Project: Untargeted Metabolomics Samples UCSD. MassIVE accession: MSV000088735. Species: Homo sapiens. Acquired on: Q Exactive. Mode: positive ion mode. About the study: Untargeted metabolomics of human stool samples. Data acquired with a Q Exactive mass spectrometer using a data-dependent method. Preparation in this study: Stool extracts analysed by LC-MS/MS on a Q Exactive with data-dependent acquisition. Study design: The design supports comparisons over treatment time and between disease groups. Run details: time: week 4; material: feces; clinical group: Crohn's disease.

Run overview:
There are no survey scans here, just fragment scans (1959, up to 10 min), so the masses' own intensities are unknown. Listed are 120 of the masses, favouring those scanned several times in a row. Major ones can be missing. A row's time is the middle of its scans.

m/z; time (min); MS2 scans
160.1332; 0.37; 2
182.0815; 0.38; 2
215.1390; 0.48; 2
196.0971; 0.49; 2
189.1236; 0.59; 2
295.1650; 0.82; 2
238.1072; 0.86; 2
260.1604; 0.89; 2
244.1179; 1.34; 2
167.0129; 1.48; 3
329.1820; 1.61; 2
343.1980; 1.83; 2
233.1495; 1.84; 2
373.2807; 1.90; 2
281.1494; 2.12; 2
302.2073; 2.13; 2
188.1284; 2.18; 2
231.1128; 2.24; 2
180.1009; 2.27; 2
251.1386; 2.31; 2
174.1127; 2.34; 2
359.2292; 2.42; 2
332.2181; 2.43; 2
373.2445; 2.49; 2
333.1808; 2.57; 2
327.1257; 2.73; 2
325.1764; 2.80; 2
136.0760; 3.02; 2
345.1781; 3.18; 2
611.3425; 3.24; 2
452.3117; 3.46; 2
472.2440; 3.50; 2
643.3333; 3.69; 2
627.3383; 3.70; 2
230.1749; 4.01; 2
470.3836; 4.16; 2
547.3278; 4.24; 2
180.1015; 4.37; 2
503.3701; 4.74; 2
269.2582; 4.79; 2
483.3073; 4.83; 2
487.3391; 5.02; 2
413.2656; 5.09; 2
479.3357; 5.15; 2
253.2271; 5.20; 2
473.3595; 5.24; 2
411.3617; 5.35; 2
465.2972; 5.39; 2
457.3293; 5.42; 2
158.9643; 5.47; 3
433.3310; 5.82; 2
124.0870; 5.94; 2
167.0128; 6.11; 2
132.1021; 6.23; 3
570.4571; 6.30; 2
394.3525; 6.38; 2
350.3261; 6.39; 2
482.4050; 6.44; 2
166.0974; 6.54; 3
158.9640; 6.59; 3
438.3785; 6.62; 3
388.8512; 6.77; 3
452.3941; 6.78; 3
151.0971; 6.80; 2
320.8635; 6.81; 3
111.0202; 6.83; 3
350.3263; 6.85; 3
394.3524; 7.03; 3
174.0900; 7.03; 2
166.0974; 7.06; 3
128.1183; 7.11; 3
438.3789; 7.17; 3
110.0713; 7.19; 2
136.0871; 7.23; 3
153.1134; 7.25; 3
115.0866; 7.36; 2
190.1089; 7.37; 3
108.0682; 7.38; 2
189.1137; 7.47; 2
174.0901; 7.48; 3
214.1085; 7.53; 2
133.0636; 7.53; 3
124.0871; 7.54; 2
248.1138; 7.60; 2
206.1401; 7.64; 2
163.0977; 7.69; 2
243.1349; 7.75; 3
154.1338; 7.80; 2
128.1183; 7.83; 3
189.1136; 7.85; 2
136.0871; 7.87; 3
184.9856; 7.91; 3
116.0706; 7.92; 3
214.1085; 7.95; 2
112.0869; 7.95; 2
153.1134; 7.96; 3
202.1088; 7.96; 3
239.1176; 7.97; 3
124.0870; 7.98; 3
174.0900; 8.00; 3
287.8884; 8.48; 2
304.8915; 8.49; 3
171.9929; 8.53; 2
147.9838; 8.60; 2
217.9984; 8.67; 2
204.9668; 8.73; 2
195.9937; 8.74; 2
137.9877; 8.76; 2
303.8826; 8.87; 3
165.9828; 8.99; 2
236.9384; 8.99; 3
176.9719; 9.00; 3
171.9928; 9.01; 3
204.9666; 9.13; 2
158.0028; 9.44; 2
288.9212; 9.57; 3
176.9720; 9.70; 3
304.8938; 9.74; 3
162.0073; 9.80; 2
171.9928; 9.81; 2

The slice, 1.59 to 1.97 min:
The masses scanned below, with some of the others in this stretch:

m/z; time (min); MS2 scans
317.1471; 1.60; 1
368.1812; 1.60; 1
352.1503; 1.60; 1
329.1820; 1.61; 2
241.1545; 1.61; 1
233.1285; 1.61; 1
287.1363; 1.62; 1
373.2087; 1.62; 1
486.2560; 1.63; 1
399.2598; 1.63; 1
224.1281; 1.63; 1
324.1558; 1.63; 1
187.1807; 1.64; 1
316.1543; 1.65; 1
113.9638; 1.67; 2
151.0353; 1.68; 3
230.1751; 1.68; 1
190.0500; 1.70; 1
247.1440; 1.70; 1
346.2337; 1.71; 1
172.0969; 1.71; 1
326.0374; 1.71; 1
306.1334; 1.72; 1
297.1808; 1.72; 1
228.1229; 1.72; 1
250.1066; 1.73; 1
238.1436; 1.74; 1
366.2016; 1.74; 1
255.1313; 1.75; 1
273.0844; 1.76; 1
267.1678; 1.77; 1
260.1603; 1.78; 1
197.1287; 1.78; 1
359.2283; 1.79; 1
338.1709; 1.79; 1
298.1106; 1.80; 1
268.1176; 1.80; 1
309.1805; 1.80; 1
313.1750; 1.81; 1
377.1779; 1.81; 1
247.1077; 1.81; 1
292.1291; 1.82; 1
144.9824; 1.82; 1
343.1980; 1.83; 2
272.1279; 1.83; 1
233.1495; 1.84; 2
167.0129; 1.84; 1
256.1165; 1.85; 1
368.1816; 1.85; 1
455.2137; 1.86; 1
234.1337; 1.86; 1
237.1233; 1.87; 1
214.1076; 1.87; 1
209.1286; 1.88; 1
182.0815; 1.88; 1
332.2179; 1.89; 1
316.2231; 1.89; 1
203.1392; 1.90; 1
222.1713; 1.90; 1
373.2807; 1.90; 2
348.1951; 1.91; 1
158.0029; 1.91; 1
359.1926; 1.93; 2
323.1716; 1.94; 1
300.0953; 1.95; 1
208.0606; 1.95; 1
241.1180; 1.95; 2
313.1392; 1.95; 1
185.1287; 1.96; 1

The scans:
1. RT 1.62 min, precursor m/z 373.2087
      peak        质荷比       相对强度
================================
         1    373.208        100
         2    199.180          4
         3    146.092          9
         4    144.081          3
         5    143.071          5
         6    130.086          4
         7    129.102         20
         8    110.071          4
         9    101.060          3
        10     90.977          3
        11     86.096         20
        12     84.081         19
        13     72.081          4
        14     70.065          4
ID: Small ions: 146.092 C5H12N3O2+, 143.071 C7H11O3+, 129.102 C6H13N2O+, 86.096 C5H12N+, 84.081 C5H10N+.

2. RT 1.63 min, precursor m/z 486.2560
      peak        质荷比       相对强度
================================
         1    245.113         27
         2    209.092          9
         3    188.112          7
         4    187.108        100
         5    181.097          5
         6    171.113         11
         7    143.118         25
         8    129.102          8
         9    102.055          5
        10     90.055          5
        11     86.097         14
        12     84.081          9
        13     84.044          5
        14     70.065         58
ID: Fragments: 245.113 C10H17N2O5+, 187.108 C8H15N2O3+, 171.113 C8H15N2O2+, 143.118 C7H15N2O+, 86.097 C5H12N+, 70.065 C4H8N+. The ion is C21H36N5O8+. (p = 0.99)

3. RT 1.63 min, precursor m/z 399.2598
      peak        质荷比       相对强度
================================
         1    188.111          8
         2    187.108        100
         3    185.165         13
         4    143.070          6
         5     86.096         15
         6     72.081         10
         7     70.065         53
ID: Assigned product ions: 187.108 C8H15N2O3+, 185.165 C10H21N2O+, 143.070 C7H11O3+, 86.096 C5H12N+, 72.081 C4H10N+, 70.065 C4H8N+. Likely formula C19H34N4O5 ([M+H]+, ion C19H35N4O5+). (p = 0.98).
Chance of each structure for C19H34N4O5 [M+H]+: CC(C)CC(N)C(=O)NC(C(=O)N1CCCC1C(=O)NC(C)C(=O)O)C(C)C (in silico), p=0.06 | CCC(C)C(N)C(=O)NC(C(=O)N1CCCC1C(=O)NC(C)C(=O)O)C(C)C (in silico), p=0.04 | CCC(C)C(NC(=O)C(N)C(C)C)C(=O)N1CCCC1C(=O)NC(C)C(=O)O (in silico), p=0.04 | something else, p=0.86

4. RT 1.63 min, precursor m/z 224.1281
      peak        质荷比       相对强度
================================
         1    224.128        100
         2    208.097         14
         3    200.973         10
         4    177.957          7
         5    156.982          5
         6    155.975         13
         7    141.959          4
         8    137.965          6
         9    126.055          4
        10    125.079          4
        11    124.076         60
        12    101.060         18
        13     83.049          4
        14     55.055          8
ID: Fragments: 124.076 C7H10NO+, 101.060 C5H9O2+. The ion is C12H18NO3+. (p = 0.99)

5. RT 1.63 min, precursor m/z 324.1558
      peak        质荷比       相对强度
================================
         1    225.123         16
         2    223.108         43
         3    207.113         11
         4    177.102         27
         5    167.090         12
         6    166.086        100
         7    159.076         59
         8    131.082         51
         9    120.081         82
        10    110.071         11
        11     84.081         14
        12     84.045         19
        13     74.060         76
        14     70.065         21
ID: Assigned product ions: 223.108 C11H15N2O3+, 166.086 C9H12NO2+, 159.076 C6H11N2O3+, 131.082 C5H11N2O2+, 120.081 C8H10N+, 74.060 C3H8NO+. [M+H]+ of C15H21N3O5; probably Thr-Gly-Phe, CC(O)C(N)C(=O)NCC(=O)NC(Cc1ccccc1)C(=O)O or a near isomer. (p = 0.74) Class: Polypeptides.

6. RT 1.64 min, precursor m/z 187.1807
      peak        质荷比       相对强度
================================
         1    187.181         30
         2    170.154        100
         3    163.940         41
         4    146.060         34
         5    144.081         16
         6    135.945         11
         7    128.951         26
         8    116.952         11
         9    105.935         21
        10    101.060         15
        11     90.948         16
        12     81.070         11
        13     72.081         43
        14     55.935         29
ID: Neutral losses: NH3 to 170.154. Assigned ions: 170.154 C10H20NO+, 81.070 C6H9+, 72.081 C4H10N+. Likely formula C10H22N2O ([M+H]+, ion C10H23N2O+). Much of the strong signal is not assigned to this ion.

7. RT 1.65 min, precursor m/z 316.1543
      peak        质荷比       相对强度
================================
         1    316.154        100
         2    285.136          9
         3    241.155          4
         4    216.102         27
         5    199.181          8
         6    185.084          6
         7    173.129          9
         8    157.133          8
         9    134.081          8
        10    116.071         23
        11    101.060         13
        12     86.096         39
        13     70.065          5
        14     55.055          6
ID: Assigned product ions: 216.102 C13H14NO2+, 86.096 C5H12N+. The ion is C18H22NO4+. (p = 0.99)

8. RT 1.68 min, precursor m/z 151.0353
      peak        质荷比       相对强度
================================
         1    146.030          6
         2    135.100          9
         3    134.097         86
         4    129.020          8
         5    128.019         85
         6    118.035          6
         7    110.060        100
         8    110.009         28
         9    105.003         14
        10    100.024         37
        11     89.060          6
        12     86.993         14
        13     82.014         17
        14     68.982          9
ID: Reads as magnesium adduct ion (MgC5H7N2O2+). This scan alone may not settle the call. (p = 0.77)

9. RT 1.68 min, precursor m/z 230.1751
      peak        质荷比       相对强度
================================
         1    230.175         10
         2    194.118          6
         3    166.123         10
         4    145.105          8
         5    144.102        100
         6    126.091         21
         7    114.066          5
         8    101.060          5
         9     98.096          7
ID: Peaks explained: 166.123 C10H16NO+, 144.102 C7H14NO2+, 126.091 C7H12NO+, 98.096 C6H12N+. Likely formula C12H23NO3 ([M+H]+, ion C12H24NO3+). (p = 0.74)

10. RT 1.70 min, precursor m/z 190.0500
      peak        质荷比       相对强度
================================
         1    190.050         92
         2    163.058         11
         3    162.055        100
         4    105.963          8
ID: Neutral losses: CO to 162.055. Tentatively Kynurenic acid, O=C(O)c1cc(=O)c2ccccc2[nH]1 (C10H7NO3, [M+H]+). (p = 0.55).
Chance of each structure for C10H7NO3 [M+H]+: Kynurenic acid, O=C(O)c1cc(=O)c2ccccc2[nH]1, p=0.55 | 8-hydroxy-2-quinolinecarboxylic acid, O=C(O)c1ccc2cccc(O)c2n1, p=0.05 | something else, p=0.40

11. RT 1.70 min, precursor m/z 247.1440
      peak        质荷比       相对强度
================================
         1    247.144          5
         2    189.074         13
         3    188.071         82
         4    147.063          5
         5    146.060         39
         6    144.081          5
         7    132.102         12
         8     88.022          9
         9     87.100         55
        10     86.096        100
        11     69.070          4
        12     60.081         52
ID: Assigned ions: 188.071 C11H10NO2+, 146.060 C9H8NO+, 144.081 C10H10N+, 132.102 C6H14NO2+, 86.096 C5H12N+, 60.081 C3H10N+. Best structure, with high confidence: Hypaphorine, C[N+](C)(C)C(Cc1c[nH]c2ccccc12)C(=O)O (C14H19N2O2, [M]+). (p = 0.94). Class: Carboxylic acids and derivatives.
Chance of each structure for C14H19N2O2 [M]+: Hypaphorine, C[N+](C)(C)C(Cc1c[nH]c2ccccc12)C(=O)O, p=0.94 | something else, p=0.06

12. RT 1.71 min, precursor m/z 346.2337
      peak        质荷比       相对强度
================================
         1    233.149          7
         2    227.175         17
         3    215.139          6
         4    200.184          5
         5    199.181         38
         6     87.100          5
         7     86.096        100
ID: Assigned ions: 233.149 C10H21N2O4+, 227.175 C12H23N2O2+, 199.181 C11H23N2O+, 86.096 C5H12N+. Tentatively Leu-Leu-Thr, CC(C)CC(N)C(=O)NC(CC(C)C)C(=O)NC(C(=O)O)C(C)O or a related isomer (C16H31N3O5, [M+H]+). (p = 0.51)

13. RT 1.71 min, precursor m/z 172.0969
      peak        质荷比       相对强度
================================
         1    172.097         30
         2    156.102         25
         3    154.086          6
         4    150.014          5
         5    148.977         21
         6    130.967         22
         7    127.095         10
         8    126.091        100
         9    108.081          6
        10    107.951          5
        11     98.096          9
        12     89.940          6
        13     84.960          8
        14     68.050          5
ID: Assigned product ions: 154.086 C8H12NO2+, 126.091 C7H12NO+, 108.081 C7H10N+, 98.096 C6H12N+, 68.050 C4H6N+. Likely formula C8H13NO3 ([M+H]+, ion C8H14NO3+). (p = 0.91)

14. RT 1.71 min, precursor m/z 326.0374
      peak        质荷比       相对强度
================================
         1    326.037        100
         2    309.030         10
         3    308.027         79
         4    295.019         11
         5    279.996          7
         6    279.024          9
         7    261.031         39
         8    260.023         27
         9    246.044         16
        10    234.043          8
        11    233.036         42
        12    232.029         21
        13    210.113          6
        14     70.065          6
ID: Neutral losses: H2O to 308.027. [M+H]+ of C11H11N5O3S2, probably Urothion, CSc1c(C(O)CO)sc2nc3nc(N)[nH]c(=O)c3nc12. (p = 0.77). Class: Pteridines and derivatives.
Chance of each structure for C11H11N5O3S2 [M+H]+: Urothion, CSc1c(C(O)CO)sc2nc3nc(N)[nH]c(=O)c3nc12, p=0.77 | something else, p=0.23

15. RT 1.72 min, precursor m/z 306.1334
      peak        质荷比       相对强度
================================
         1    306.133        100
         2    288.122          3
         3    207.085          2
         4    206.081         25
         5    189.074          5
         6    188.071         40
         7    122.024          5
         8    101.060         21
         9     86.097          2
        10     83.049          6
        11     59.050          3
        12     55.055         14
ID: Assigned product ions: 206.081 C11H12NO3+, 188.071 C11H10NO2+. Best ion formula, uncertain: C16H20NO5+. (p = 0.74)

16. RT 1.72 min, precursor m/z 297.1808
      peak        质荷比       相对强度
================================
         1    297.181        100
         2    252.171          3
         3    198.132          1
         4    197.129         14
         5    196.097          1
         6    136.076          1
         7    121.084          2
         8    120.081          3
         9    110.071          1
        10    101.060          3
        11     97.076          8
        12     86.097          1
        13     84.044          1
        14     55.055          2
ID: Fragment formulas: 197.129 C10H17N2O2+, 120.081 C8H10N+, 101.060 C5H9O2+, 97.076 C5H9N2+, 86.097 C5H12N+, 55.055 C4H7+. Best ion formula, uncertain: C15H25N2O4+. (p = 0.81)

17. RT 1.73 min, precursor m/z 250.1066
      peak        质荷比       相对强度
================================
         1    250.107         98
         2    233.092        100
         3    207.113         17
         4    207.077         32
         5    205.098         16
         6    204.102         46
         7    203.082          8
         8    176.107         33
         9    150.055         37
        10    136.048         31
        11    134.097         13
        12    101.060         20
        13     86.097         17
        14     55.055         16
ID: Neutral losses: CH2O2 to 204.102, C2H2O3 to 176.107. Small ions: 134.097 C9H12N+, 101.060 C5H9O2+, 86.097 C5H12N+, 55.055 C4H7+.

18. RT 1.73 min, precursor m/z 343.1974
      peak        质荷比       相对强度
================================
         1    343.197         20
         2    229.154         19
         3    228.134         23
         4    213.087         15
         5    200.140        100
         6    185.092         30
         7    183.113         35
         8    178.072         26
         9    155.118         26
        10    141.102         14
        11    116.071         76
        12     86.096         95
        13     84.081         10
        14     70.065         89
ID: Peaks explained: 200.140 C9H18N3O2+, 185.092 C8H13N2O3+, 183.113 C9H15N2O2+, 116.071 C5H10NO2+, 86.096 C5H12N+, 70.065 C4H8N+. Likely formula C15H26N4O5 ([M+H]+, ion C15H27N4O5+). (p = 0.98).
Chance of each structure for C15H26N4O5 [M+H]+: Asn-Ile-Pro, CCC(C)C(NC(=O)C(N)CC(N)=O)C(=O)N1CCCC1C(=O)O, p=0.27 | Asn-Leu-Pro, CC(C)CC(NC(=O)C(N)CC(N)=O)C(=O)N1CCCC1C(=O)O, p=0.09 | something else, p=0.64

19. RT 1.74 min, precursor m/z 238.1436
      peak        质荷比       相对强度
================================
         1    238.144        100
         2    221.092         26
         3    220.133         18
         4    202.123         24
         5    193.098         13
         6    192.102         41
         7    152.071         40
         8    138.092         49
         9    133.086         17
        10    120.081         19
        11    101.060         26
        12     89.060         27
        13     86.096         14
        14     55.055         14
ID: Neutral losses: H2O to 220.133, 2 H2O to 202.123, C2H6O to 192.102. Likely formula C13H19NO3 ([M+H]+, ion C13H20NO3+). (p = 0.82).
Chance of each structure for C13H19NO3 [M+H]+: 7-Angelylretronecine, CC=C(C)C(=O)OC1CCN2CC=C(CO)C12, p=0.07 | 5-hydroxy-N-[2-(4-hydroxyphenyl)ethyl]pentanamide, O=C(CCCCO)NCCc1ccc(O)cc1, p=0.04 | 5-hydroxy-N-[4-(2-hydroxyethyl)phenyl]pentanamide, O=C(CCCCO)Nc1ccc(CCO)cc1, p=0.03 | something else, p=0.86

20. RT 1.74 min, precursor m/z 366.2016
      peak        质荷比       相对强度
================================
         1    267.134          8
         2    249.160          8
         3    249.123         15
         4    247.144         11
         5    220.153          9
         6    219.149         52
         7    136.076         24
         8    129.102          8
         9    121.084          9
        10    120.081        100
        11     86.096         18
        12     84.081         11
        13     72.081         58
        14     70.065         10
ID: Assigned ions: 219.149 C13H19N2O+, 136.076 C8H10NO+, 120.081 C8H10N+, 72.081 C4H10N+. Likely formula C18H27N3O5 ([M+H]+, ion C18H28N3O5+). (p = 0.99)

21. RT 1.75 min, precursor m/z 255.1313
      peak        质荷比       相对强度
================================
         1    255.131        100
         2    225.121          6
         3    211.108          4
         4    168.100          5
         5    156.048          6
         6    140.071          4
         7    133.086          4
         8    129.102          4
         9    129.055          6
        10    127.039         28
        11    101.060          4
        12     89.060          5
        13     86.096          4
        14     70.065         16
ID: Neutral losses: CH2O to 225.121. Likely formula C10H20N2O4 ([M+Na]+, ion C10H20N2NaO4+). (p = 0.77) Class: Carboxylic acids and derivatives. This scan alone may not settle the call.

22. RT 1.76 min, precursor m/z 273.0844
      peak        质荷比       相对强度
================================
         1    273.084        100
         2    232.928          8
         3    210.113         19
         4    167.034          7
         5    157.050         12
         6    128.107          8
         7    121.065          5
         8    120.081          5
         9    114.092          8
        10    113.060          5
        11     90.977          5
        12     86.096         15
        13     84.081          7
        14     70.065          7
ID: The ion is C12H14N2NaO4+. This ion alone may not settle the call.

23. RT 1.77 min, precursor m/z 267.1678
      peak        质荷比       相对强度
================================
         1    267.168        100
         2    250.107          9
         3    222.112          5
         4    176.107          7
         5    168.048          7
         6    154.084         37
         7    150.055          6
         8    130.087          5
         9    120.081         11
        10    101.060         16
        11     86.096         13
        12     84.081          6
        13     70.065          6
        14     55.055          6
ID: Best ion formula, uncertain: C12H24N2NaO3+. This scan alone may not settle the call. (p = 0.69).
Chance of each structure for C12H24N2O3 [M+Na]+: Leucylleucine, CC(C)CC(N)C(=O)NC(CC(C)C)C(=O)O, p=0.31 | something else, p=0.69

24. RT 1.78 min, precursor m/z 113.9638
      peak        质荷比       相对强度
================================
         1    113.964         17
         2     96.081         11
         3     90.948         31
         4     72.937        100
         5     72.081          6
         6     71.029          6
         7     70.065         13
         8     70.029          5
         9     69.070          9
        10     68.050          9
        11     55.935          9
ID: Reads as iron adduct ion (FeC2H4NO+). (p = 0.97)

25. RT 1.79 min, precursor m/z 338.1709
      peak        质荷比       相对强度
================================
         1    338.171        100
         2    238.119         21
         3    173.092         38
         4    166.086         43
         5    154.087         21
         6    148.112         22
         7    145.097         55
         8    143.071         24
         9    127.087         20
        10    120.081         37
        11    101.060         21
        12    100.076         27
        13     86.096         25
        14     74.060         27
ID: Fragments: 173.092 C7H13N2O3+, 166.086 C9H12NO2+, 145.097 C6H13N2O2+, 120.081 C8H10N+, 100.076 C5H10NO+, 74.060 C3H8NO+. Tentatively Thr-Ala-Phe, CC(NC(=O)C(N)C(C)O)C(=O)NC(Cc1ccccc1)C(=O)O or a related isomer (C16H23N3O5, [M+H]+). (p = 0.51).
Chance of each structure for C16H23N3O5 [M+H]+: Thr-Ala-Phe, CC(NC(=O)C(N)C(C)O)C(=O)NC(Cc1ccccc1)C(=O)O, p=0.31 | something else, p=0.69

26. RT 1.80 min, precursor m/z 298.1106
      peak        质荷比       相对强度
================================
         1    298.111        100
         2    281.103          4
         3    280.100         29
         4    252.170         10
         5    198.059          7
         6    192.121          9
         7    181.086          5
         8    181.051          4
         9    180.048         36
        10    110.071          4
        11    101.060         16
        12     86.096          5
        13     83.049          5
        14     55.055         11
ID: Neutral losses: H2O to 280.100. Fragments: 280.100 C14H18NO3S+, 180.048 C9H10NOS+, 101.060 C5H9O2+, 55.055 C4H7+. Best ion formula, uncertain: C14H20NO4S+. (p = 0.76)

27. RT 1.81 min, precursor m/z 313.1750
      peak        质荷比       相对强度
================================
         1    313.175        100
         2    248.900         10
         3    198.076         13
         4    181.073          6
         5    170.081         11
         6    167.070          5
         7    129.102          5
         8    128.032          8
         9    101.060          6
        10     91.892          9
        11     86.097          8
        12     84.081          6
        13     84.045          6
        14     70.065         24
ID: Small ions: 170.081 C8H12NO3+, 101.060 C5H9O2+, 86.097 C5H12N+, 84.045 C4H6NO+, 70.065 C4H8N+. Ranked ion formulas (unconfirmed): C15H25N2O5+ 0.12.

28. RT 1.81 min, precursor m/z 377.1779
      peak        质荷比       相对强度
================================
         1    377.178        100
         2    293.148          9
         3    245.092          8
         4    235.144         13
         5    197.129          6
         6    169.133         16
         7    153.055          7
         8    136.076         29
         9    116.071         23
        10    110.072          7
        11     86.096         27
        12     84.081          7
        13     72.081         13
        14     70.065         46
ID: Small ions: 169.133 C9H17N2O+, 136.076 C8H10NO+, 116.071 C5H10NO2+, 86.096 C5H12N+, 70.065 C4H8N+.

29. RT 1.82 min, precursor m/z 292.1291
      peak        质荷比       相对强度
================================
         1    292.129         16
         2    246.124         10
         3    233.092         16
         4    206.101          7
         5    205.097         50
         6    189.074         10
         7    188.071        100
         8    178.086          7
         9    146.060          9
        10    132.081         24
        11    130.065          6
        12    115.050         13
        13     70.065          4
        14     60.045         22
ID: Neutral losses: CH2O2 to 246.124. Peaks explained: 233.092 C12H13N2O3+, 205.097 C11H13N2O2+, 188.071 C11H10NO2+, 132.081 C9H10N+, 115.050 C4H7N2O2+, 60.045 C2H6NO+. [M+H]+ of C14H17N3O4; probably NC(CO)C(=O)NC(Cc1c[nH]c2ccccc12)C(=O)O or a near isomer. (p = 0.72) Class: Carboxylic acids and derivatives.

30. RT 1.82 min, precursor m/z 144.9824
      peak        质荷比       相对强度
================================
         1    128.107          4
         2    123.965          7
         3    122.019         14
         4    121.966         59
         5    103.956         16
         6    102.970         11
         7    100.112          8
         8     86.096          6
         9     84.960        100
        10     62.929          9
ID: Likely inorganic or metal-containing ion. (p = 0.80)

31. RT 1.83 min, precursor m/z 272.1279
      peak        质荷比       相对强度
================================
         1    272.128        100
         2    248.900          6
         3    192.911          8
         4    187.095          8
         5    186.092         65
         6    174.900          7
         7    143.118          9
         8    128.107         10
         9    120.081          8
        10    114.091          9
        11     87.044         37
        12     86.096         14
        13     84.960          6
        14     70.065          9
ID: Assigned product ions: 186.092 C12H12NO+, 87.044 C4H7O2+. Best ion formula, uncertain: C16H18NO3+. (p = 0.76)

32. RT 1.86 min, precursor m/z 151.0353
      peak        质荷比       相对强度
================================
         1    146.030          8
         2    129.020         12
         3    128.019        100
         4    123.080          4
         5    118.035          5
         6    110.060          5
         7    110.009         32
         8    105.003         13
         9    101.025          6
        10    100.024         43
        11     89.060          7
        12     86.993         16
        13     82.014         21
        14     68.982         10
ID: Reads as magnesium adduct ion (MgC5H7N2O2+). (p = 0.79)

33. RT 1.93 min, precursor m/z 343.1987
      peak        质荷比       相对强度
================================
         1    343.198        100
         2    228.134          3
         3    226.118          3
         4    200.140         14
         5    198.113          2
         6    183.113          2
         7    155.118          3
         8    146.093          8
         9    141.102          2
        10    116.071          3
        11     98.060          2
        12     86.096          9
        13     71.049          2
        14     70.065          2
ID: Assigned ions: 200.140 C9H18N3O2+, 146.093 C5H12N3O2+, 86.096 C5H12N+. Likely formula C15H26N4O5 ([M+H]+, ion C15H27N4O5+). (p = 0.73)

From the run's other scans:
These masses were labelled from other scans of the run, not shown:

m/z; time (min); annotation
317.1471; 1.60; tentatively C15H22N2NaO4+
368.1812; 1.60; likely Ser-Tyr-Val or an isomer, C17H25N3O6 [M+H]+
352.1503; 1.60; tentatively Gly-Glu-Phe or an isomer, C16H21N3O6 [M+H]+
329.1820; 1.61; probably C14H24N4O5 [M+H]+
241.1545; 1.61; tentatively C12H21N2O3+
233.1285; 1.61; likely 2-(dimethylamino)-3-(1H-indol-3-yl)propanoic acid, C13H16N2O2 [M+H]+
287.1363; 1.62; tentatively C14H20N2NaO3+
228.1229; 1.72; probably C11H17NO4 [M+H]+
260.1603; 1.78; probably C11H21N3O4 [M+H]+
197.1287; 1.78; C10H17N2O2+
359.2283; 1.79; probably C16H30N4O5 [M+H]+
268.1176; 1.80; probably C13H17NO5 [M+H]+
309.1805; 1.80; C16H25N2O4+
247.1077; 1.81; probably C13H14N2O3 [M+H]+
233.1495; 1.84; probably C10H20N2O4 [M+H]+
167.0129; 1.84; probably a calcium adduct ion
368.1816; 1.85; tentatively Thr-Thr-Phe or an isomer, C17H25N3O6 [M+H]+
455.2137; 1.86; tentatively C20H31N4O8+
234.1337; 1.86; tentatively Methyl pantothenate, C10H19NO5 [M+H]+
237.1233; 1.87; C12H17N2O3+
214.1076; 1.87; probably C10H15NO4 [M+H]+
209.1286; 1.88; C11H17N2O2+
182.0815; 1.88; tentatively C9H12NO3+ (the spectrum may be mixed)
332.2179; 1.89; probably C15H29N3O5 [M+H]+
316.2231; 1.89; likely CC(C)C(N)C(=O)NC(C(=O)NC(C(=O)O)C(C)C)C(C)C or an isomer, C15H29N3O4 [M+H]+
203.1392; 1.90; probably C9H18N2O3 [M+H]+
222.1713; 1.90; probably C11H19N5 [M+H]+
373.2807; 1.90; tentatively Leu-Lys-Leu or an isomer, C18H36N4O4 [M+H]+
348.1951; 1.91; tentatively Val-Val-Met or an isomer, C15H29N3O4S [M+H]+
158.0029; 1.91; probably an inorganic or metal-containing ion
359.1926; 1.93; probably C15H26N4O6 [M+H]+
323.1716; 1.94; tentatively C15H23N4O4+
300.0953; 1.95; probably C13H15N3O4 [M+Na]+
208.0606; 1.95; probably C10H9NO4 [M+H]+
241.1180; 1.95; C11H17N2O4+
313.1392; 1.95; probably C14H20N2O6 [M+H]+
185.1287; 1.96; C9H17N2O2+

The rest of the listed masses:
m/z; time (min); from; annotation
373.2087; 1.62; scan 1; not assigned
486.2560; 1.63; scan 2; C21H36N5O8+
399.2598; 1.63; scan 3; probably C19H34N4O5 [M+H]+
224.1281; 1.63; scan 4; C12H18NO3+
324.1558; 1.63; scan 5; likely Thr-Gly-Phe or an isomer, C15H21N3O5 [M+H]+
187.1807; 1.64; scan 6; probably C10H22N2O [M+H]+ (the spectrum may be mixed)
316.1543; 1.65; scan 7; C18H22NO4+
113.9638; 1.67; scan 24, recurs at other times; probably an iron adduct ion (perhaps background, or a peak's tail)
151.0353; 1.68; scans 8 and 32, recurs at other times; probably a magnesium adduct ion (perhaps background, or a peak's tail)
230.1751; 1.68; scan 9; probably C12H23NO3 [M+H]+
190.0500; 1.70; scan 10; tentatively Kynurenic acid, C10H7NO3 [M+H]+
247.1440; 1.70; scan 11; Hypaphorine, C14H19N2O2 [M]+
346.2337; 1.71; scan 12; tentatively Leu-Leu-Thr or an isomer, C16H31N3O5 [M+H]+
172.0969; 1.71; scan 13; probably C8H13NO3 [M+H]+
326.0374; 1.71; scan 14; likely Urothion, C11H11N5O3S2 [M+H]+
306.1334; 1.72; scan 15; tentatively C16H20NO5+
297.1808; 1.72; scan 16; tentatively C15H25N2O4+
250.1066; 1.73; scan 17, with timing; probably [M+H-H2O]+ of the molecule that gives 268.1176 (C13H17NO5)
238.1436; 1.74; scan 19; probably C13H19NO3 [M+H]+
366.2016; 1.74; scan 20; probably C18H27N3O5 [M+H]+
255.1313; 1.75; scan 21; probably C10H20N2O4 [M+Na]+
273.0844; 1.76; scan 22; probably C12H14N2NaO4+
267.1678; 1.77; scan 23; tentatively C12H24N2NaO3+
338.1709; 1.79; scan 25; tentatively Thr-Ala-Phe or an isomer, C16H23N3O5 [M+H]+
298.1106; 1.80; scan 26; tentatively C14H20NO4S+
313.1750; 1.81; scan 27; not assigned
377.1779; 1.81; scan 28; not assigned
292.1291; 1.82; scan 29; likely NC(CO)C(=O)NC(Cc1c[nH]c2ccccc12)C(=O)O or an isomer, C14H17N3O4 [M+H]+
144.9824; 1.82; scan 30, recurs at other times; probably an inorganic or metal-containing ion (perhaps background, or a peak's tail)
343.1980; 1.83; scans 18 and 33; probably C15H26N4O5 [M+H]+
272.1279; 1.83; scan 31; tentatively C16H18NO3+
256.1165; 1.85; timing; probably [M+Na]+ of the molecule that gives 234.1337 (tentatively Methyl pantothenate)

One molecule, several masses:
- At 1.80 min, 2 masses probably come from one molecule, C13H17NO5: 268.1176 [M+H]+ and 250.1066 [M+H-H2O]+.
- At 1.86 min, 2 masses probably come from one molecule, tentatively Methyl pantothenate (C10H19NO5): 234.1337 [M+H]+ and 256.1165 [M+Na]+.